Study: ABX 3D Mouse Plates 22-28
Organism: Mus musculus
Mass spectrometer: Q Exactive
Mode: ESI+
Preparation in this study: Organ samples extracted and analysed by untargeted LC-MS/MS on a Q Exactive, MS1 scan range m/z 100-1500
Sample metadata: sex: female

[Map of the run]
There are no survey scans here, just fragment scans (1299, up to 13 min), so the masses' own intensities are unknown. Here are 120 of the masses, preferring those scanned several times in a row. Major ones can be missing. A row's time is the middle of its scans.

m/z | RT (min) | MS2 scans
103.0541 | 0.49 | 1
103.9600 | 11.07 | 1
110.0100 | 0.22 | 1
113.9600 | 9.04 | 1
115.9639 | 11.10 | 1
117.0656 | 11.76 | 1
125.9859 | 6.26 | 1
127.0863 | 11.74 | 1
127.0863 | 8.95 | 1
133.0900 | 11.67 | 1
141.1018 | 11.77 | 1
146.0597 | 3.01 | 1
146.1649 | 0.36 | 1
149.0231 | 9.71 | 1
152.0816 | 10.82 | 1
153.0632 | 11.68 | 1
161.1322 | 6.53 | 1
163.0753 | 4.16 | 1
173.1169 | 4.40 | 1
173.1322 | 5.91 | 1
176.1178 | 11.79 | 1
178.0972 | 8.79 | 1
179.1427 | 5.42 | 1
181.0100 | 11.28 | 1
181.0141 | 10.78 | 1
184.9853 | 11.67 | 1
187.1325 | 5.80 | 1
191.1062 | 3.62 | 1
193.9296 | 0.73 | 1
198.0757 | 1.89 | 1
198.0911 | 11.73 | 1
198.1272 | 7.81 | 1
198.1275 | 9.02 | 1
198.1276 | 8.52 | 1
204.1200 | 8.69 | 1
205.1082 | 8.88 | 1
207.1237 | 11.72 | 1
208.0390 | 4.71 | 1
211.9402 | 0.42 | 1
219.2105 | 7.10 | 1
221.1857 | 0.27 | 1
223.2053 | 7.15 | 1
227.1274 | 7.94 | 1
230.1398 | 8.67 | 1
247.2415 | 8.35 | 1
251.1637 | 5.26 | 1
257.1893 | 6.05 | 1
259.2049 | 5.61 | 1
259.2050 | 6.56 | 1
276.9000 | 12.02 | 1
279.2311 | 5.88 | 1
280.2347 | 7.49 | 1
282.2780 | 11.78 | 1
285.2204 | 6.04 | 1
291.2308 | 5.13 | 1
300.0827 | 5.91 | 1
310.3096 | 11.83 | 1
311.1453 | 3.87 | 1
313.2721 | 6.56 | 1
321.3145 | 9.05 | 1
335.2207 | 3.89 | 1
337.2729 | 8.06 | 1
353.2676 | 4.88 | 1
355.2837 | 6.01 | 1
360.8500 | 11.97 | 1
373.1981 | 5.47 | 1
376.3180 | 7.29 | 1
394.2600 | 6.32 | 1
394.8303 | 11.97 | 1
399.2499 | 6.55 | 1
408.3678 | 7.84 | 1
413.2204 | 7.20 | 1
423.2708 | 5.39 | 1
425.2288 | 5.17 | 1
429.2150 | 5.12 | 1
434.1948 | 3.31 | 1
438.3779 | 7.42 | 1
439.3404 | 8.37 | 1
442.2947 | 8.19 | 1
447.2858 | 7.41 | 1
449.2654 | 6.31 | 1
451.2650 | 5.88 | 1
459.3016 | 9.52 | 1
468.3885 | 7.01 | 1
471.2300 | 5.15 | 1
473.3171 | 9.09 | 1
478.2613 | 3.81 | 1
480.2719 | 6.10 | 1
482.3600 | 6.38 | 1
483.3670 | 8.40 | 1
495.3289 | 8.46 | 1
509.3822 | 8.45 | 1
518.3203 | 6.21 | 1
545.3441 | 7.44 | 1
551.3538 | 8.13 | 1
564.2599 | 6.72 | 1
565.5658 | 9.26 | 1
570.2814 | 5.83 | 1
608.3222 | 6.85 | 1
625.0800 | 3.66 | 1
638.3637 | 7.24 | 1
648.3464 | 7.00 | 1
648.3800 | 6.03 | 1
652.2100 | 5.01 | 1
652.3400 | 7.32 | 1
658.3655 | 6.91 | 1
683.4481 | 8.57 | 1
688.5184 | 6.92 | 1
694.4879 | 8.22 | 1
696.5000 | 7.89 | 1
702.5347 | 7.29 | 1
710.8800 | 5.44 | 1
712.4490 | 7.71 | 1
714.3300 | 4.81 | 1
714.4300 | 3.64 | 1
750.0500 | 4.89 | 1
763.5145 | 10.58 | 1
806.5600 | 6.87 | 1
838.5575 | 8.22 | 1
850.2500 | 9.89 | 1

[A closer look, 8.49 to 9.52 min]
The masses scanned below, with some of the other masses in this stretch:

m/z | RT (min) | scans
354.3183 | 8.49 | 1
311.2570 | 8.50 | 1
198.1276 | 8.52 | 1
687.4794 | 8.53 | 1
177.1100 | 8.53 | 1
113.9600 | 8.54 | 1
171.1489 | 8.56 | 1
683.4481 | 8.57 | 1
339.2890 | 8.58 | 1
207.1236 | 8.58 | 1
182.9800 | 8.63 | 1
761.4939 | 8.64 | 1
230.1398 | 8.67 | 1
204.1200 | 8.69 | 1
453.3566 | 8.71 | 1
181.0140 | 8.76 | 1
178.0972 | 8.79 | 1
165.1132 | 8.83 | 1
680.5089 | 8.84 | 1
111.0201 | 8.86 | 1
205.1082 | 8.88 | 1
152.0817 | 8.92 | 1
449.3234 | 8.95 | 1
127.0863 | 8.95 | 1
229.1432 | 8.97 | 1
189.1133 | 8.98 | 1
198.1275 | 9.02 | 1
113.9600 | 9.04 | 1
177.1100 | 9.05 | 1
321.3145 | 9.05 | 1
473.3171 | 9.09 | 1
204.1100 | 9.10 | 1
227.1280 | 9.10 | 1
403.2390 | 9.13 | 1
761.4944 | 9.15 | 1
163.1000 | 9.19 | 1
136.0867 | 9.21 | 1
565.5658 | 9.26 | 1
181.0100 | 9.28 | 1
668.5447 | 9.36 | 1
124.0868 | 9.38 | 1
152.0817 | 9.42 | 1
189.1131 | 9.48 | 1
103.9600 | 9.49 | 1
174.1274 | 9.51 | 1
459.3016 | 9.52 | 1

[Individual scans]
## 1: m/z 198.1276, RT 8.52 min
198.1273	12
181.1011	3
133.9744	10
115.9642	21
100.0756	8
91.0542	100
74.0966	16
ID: Composition C14H16N+; not identified further. Class: Benzene and substituted derivatives.
Annotated peaks:
  198.1273 precursor
  91.0542 C7H7+

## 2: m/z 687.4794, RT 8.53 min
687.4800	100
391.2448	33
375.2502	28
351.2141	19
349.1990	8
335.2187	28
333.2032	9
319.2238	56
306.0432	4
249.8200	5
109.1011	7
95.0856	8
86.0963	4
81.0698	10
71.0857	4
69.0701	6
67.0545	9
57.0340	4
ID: Best ion formula, uncertain: C39H68NaO8+.
Annotated peaks:
  687.4800 precursor
  391.2448 C21H36NaO5+
  375.2502 C21H36NaO4+
  351.2141 C18H32NaO5+
  349.1990 C18H30NaO5+
  335.2187 C18H32NaO4+
  333.2032 C18H30NaO4+
  319.2238 C18H32NaO3+
  109.1011 C8H13+
  95.0856 C7H11+
  81.0698 C6H9+
  71.0857 C5H11+
  69.0701 C5H9+
  67.0545 C5H7+
  57.0340 C3H5O+

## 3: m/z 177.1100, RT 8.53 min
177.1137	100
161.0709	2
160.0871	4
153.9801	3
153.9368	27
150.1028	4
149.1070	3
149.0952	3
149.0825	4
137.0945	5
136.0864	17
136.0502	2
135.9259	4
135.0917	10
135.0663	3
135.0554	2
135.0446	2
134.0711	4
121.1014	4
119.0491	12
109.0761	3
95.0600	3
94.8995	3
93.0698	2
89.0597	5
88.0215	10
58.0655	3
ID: Fragments with one fitting formula: 109.0761 C6H9N2+, 95.0600 C5H7N2+, 58.0655 C3H8N+. No formula scored well. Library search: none.

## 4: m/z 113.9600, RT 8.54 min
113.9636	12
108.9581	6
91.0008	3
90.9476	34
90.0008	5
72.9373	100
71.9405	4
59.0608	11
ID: Reads as inorganic or metal-containing ion.

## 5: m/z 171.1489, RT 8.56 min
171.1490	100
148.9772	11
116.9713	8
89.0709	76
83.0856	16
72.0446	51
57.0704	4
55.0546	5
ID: Likely formula C9H18N2O ([M+H]+, ion C9H19N2O+).
Ranked candidates for C9H18N2O [M+H]+:
  0.19 3-Cyclohexyl-1,1-dimethylurea, CN(C)C(=O)NC1CCCCC1
  0.81 something else
Annotated peaks:
  171.1490 precursor
  89.0709 C3H9N2O+ (C6H10 lost)
  83.0856 C6H11+ (C3H8N2O lost)
  72.0446 C3H6NO+ (C6H13N lost)
  57.0704 C4H9+
  55.0546 C4H7+

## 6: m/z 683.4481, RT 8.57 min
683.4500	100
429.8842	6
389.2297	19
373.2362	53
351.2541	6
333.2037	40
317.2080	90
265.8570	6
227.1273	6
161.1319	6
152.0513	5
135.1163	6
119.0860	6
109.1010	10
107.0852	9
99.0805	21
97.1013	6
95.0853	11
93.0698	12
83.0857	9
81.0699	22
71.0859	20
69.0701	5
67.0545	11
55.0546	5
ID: Likely formula C39H64O8 ([M+Na]+, ion C39H64NaO8+). Class: Fatty Acyls.
Annotated peaks:
  683.4500 precursor
  389.2297 C21H34NaO5+
  373.2362 C23H33O4+
  351.2541 C21H35O4+
  333.2037 C18H30NaO4+
  317.2080 C18H30NaO3+
  227.1273 C12H19O4+
  161.1319 C12H17+
  135.1163 C10H15+
  119.0860 C9H11+
  109.1010 C8H13+
  107.0852 C8H11+
  99.0805 C6H11O+
  97.1013 C7H13+
  95.0853 C7H11+
  93.0698 C7H9+
  83.0857 C6H11+
  81.0699 C6H9+
  71.0859 C5H11+
  69.0701 C5H9+
  67.0545 C5H7+
  55.0546 C4H7+

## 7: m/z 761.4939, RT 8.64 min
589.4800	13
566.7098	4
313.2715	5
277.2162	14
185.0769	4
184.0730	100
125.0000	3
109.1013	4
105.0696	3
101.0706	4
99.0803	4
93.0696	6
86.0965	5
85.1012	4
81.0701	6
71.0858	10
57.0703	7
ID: Fragments with one fitting formula: 93.0696 C7H9+, 86.0965 C5H12N+, 81.0701 C6H9+, 71.0858 C5H11+, 57.0703 C4H9+. No formula scored well. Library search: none.

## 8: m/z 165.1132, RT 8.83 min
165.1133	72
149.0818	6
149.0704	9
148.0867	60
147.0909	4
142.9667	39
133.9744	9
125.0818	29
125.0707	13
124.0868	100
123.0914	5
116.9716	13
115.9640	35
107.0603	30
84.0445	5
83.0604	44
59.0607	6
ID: Composition C8H13N4+; not identified further.
Annotated peaks:
  165.1133 precursor
  149.0818 C7H9N4+ (CH4 lost)
  148.0867 C8H10N3+ (NH3 lost)
  125.0818 C5H9N4+ (C3H4 lost)
  124.0868 C6H10N3+ (C2H3N lost)
  123.0914 C7H11N2+ (CH2N2 lost)
  107.0603 C6H7N2+ (C2H6N2 lost)
  83.0604 C4H7N2+ (C4H6N2 lost)
  59.0607 C2H7N2+

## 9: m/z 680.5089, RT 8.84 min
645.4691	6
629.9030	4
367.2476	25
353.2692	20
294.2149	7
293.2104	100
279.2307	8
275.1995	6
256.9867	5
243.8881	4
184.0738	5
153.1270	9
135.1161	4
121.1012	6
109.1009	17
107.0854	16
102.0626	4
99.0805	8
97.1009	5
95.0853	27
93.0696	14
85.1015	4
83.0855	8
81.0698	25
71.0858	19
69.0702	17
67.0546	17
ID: Best ion formula, uncertain: C39H70NO8+.
Annotated peaks:
  367.2476 C21H35O5+
  353.2692 C21H37O4+
  293.2104 C18H29O3+
  279.2307 C18H31O2+
  275.1995 C18H27O2+
  153.1270 C10H17O+
  135.1161 C10H15+
  121.1012 C9H13+
  109.1009 C8H13+
  107.0854 C8H11+
  99.0805 C6H11O+
  97.1009 C7H13+
  95.0853 C7H11+
  93.0696 C7H9+
  83.0855 C6H11+
  81.0698 C6H9+
  71.0858 C5H11+
  69.0702 C5H9+
  67.0546 C5H7+

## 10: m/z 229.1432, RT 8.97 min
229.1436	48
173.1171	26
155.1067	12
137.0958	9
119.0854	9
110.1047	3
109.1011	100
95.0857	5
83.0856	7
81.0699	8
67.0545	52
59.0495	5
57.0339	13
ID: Likely formula C12H20O4 ([M+H]+, ion C12H21O4+).
Annotated peaks:
  229.1436 precursor
  173.1171 C9H17O3+ (C3H4O lost)
  155.1067 C9H15O2+ (C3H6O2 lost)
  137.0958 C9H13O+ (C3H8O3 lost)
  119.0854 C9H11+
  109.1011 C8H13+
  95.0857 C7H11+
  83.0856 C6H11+
  81.0699 C6H9+
  67.0545 C5H7+
  59.0495 C3H7O+
  57.0339 C3H5O+

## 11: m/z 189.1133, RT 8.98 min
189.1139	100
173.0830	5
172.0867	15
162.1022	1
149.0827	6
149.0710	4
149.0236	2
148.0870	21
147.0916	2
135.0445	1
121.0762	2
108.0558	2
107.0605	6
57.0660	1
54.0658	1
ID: Composition C10H13N4+; not identified further.
Annotated peaks:
  189.1139 precursor
  172.0867 C10H10N3+ (NH3 lost)
  162.1022 C9H12N3+ (HCN lost)
  149.0827 C7H9N4+ (C3H4 lost)
  148.0870 C8H10N3+ (C2H3N lost)
  147.0916 C9H11N2+ (CH2N2 lost)
  121.0762 C7H9N2+ (C3H4N2 lost)
  108.0558 C5H6N3+ (C5H7N lost)
  107.0605 C6H7N2+ (C4H6N2 lost)

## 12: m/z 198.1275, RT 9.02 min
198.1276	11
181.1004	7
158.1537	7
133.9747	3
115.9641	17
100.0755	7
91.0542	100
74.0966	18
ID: Composition C14H16N+; not identified further. Class: Benzene and substituted derivatives.
Annotated peaks:
  198.1276 precursor
  181.1004 C14H13+ (NH3 lost)
  91.0542 C7H7+

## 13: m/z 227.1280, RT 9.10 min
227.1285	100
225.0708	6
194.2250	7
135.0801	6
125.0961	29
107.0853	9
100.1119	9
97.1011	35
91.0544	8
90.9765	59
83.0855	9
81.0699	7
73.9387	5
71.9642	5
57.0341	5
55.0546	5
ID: Composition C12H19O4+; not identified further. A better scan would help confirm this.
Annotated peaks:
  227.1285 precursor
  135.0801 C9H11O+ (C3H8O3 lost)
  125.0961 C8H13O+
  107.0853 C8H11+
  97.1011 C7H13+
  91.0544 C7H7+
  83.0855 C6H11+
  81.0699 C6H9+
  57.0341 C3H5O+
  55.0546 C4H7+

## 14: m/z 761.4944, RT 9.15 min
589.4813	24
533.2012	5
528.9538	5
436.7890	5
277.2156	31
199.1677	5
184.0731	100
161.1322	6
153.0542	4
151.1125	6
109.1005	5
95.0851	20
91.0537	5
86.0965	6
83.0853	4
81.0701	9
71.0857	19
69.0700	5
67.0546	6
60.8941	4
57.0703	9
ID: Fragments with one fitting formula: 161.1322 C12H17+, 109.1005 C8H13+, 95.0851 C7H11+, 86.0965 C5H12N+, 81.0701 C6H9+, 71.0857 C5H11+, 67.0546 C5H7+, 57.0703 C4H9+. No formula scored well. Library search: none.

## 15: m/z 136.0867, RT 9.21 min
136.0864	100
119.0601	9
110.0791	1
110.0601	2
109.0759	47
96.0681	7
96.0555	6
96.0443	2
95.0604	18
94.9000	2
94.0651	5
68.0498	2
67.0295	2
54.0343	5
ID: Composition C7H10N3+; not identified further.
Annotated peaks:
  136.0864 precursor
  119.0601 C7H7N2+ (NH3 lost)
  109.0759 C6H9N2+ (HCN lost)
  96.0555 C4H6N3+ (C3H4 lost)
  95.0604 C5H7N2+ (C2H3N lost)
  94.0651 C6H8N+ (CH2N2 lost)
  68.0498 C4H6N+ (C3H4N2 lost)
  54.0343 C3H4N+ (C4H6N2 lost)

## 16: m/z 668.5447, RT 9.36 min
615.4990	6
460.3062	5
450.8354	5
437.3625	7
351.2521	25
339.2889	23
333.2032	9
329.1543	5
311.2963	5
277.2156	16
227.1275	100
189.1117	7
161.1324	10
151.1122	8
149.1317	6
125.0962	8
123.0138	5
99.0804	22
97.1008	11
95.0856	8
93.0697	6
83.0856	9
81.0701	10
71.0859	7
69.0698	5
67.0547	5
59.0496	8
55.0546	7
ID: Best ion formula, uncertain: C39H74NO7+.
Annotated peaks:
  615.4990 C39H67O5+ (2 H2O + NH3 lost)
  437.3625 C27H49O4+
  351.2521 C21H35O4+
  339.2889 C21H39O3+
  277.2156 C18H29O2+
  227.1275 C12H19O4+
  189.1117 C9H17O4+
  161.1324 C12H17+
  151.1122 C10H15O+
  149.1317 C11H17+
  125.0962 C8H13O+
  99.0804 C6H11O+
  97.1008 C7H13+
  95.0856 C7H11+
  93.0697 C7H9+
  83.0856 C6H11+
  81.0701 C6H9+
  71.0859 C5H11+
  69.0698 C5H9+
  67.0547 C5H7+
  59.0496 C3H7O+
  55.0546 C4H7+

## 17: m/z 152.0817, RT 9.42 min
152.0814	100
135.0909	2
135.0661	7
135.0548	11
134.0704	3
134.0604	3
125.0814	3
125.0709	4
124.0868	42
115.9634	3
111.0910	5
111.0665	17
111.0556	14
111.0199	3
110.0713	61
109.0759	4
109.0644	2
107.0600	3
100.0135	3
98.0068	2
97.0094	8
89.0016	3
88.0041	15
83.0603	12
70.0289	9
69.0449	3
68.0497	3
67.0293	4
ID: Composition C7H10N3O+; not identified further.
Annotated peaks:
  152.0814 precursor
  135.0548 C7H7N2O+ (NH3 lost)
  134.0704 C7H8N3+ (H2O lost)
  125.0709 C6H9N2O+ (HCN lost)
  124.0868 C6H10N3+ (CO lost)
  111.0556 C5H7N2O+ (C2H3N lost)
  110.0713 C5H8N3+ (C2H2O lost)
  109.0759 C6H9N2+ (HNCO lost)
  107.0600 C6H7N2+ (CH3NO lost)
  83.0603 C4H7N2+ (C3H3NO lost)
  70.0289 C3H4NO+ (C4H6N2 lost)
  69.0449 C3H5N2+ (C4H5NO lost)
  68.0497 C4H6N+ (C3H4N2O lost)
  67.0293 C3H3N2+ (C4H7NO lost)

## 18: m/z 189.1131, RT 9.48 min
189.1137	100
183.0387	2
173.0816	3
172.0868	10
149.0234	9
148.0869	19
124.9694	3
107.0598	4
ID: Composition C10H13N4+; not identified further.
Annotated peaks:
  189.1137 precursor
  173.0816 C9H9N4+ (CH4 lost)
  172.0868 C10H10N3+ (NH3 lost)
  148.0869 C8H10N3+ (C2H3N lost)
  107.0598 C6H7N2+ (C4H6N2 lost)

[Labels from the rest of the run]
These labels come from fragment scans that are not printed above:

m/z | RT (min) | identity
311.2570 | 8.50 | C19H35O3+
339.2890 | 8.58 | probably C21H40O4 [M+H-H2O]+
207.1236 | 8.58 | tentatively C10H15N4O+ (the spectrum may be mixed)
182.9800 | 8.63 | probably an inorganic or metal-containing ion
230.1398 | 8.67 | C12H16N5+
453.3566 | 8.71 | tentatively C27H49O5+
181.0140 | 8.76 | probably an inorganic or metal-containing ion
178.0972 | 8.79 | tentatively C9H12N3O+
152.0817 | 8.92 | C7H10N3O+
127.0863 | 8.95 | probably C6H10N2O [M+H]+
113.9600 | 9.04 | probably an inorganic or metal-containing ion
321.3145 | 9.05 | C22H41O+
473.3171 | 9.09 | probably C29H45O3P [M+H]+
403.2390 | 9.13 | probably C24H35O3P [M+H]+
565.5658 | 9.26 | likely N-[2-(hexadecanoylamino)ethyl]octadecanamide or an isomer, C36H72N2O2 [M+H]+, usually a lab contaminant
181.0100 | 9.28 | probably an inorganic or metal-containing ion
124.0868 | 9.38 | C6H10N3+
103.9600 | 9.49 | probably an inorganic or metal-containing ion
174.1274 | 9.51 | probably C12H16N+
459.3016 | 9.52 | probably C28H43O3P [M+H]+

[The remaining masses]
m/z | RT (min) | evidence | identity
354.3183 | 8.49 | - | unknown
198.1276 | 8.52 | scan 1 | C14H16N+
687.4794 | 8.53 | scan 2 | tentatively C39H68NaO8+
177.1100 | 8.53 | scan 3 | unknown
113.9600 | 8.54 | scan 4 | probably an inorganic or metal-containing ion
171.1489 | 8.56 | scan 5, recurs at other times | probably C9H18N2O [M+H]+ (perhaps background, or a peak's tail)
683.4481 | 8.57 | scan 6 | probably C39H64O8 [M+Na]+
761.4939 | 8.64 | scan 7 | unknown
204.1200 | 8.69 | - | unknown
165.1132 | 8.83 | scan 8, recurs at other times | C8H13N4+ (perhaps background, or a peak's tail)
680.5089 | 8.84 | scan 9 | tentatively C39H70NO8+
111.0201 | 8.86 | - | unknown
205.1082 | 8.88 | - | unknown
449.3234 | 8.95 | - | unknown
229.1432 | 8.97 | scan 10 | probably C12H20O4 [M+H]+
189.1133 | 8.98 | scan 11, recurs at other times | C10H13N4+ (perhaps background, or a peak's tail)
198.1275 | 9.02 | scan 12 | C14H16N+
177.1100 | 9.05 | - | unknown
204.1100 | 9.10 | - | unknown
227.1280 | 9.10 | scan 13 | probably C12H19O4+
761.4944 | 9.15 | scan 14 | unknown
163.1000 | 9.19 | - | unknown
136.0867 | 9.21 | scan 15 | C7H10N3+
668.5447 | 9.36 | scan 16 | tentatively C39H74NO7+
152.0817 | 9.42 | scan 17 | C7H10N3O+
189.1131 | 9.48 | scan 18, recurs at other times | C10H13N4+ (perhaps background, or a peak's tail)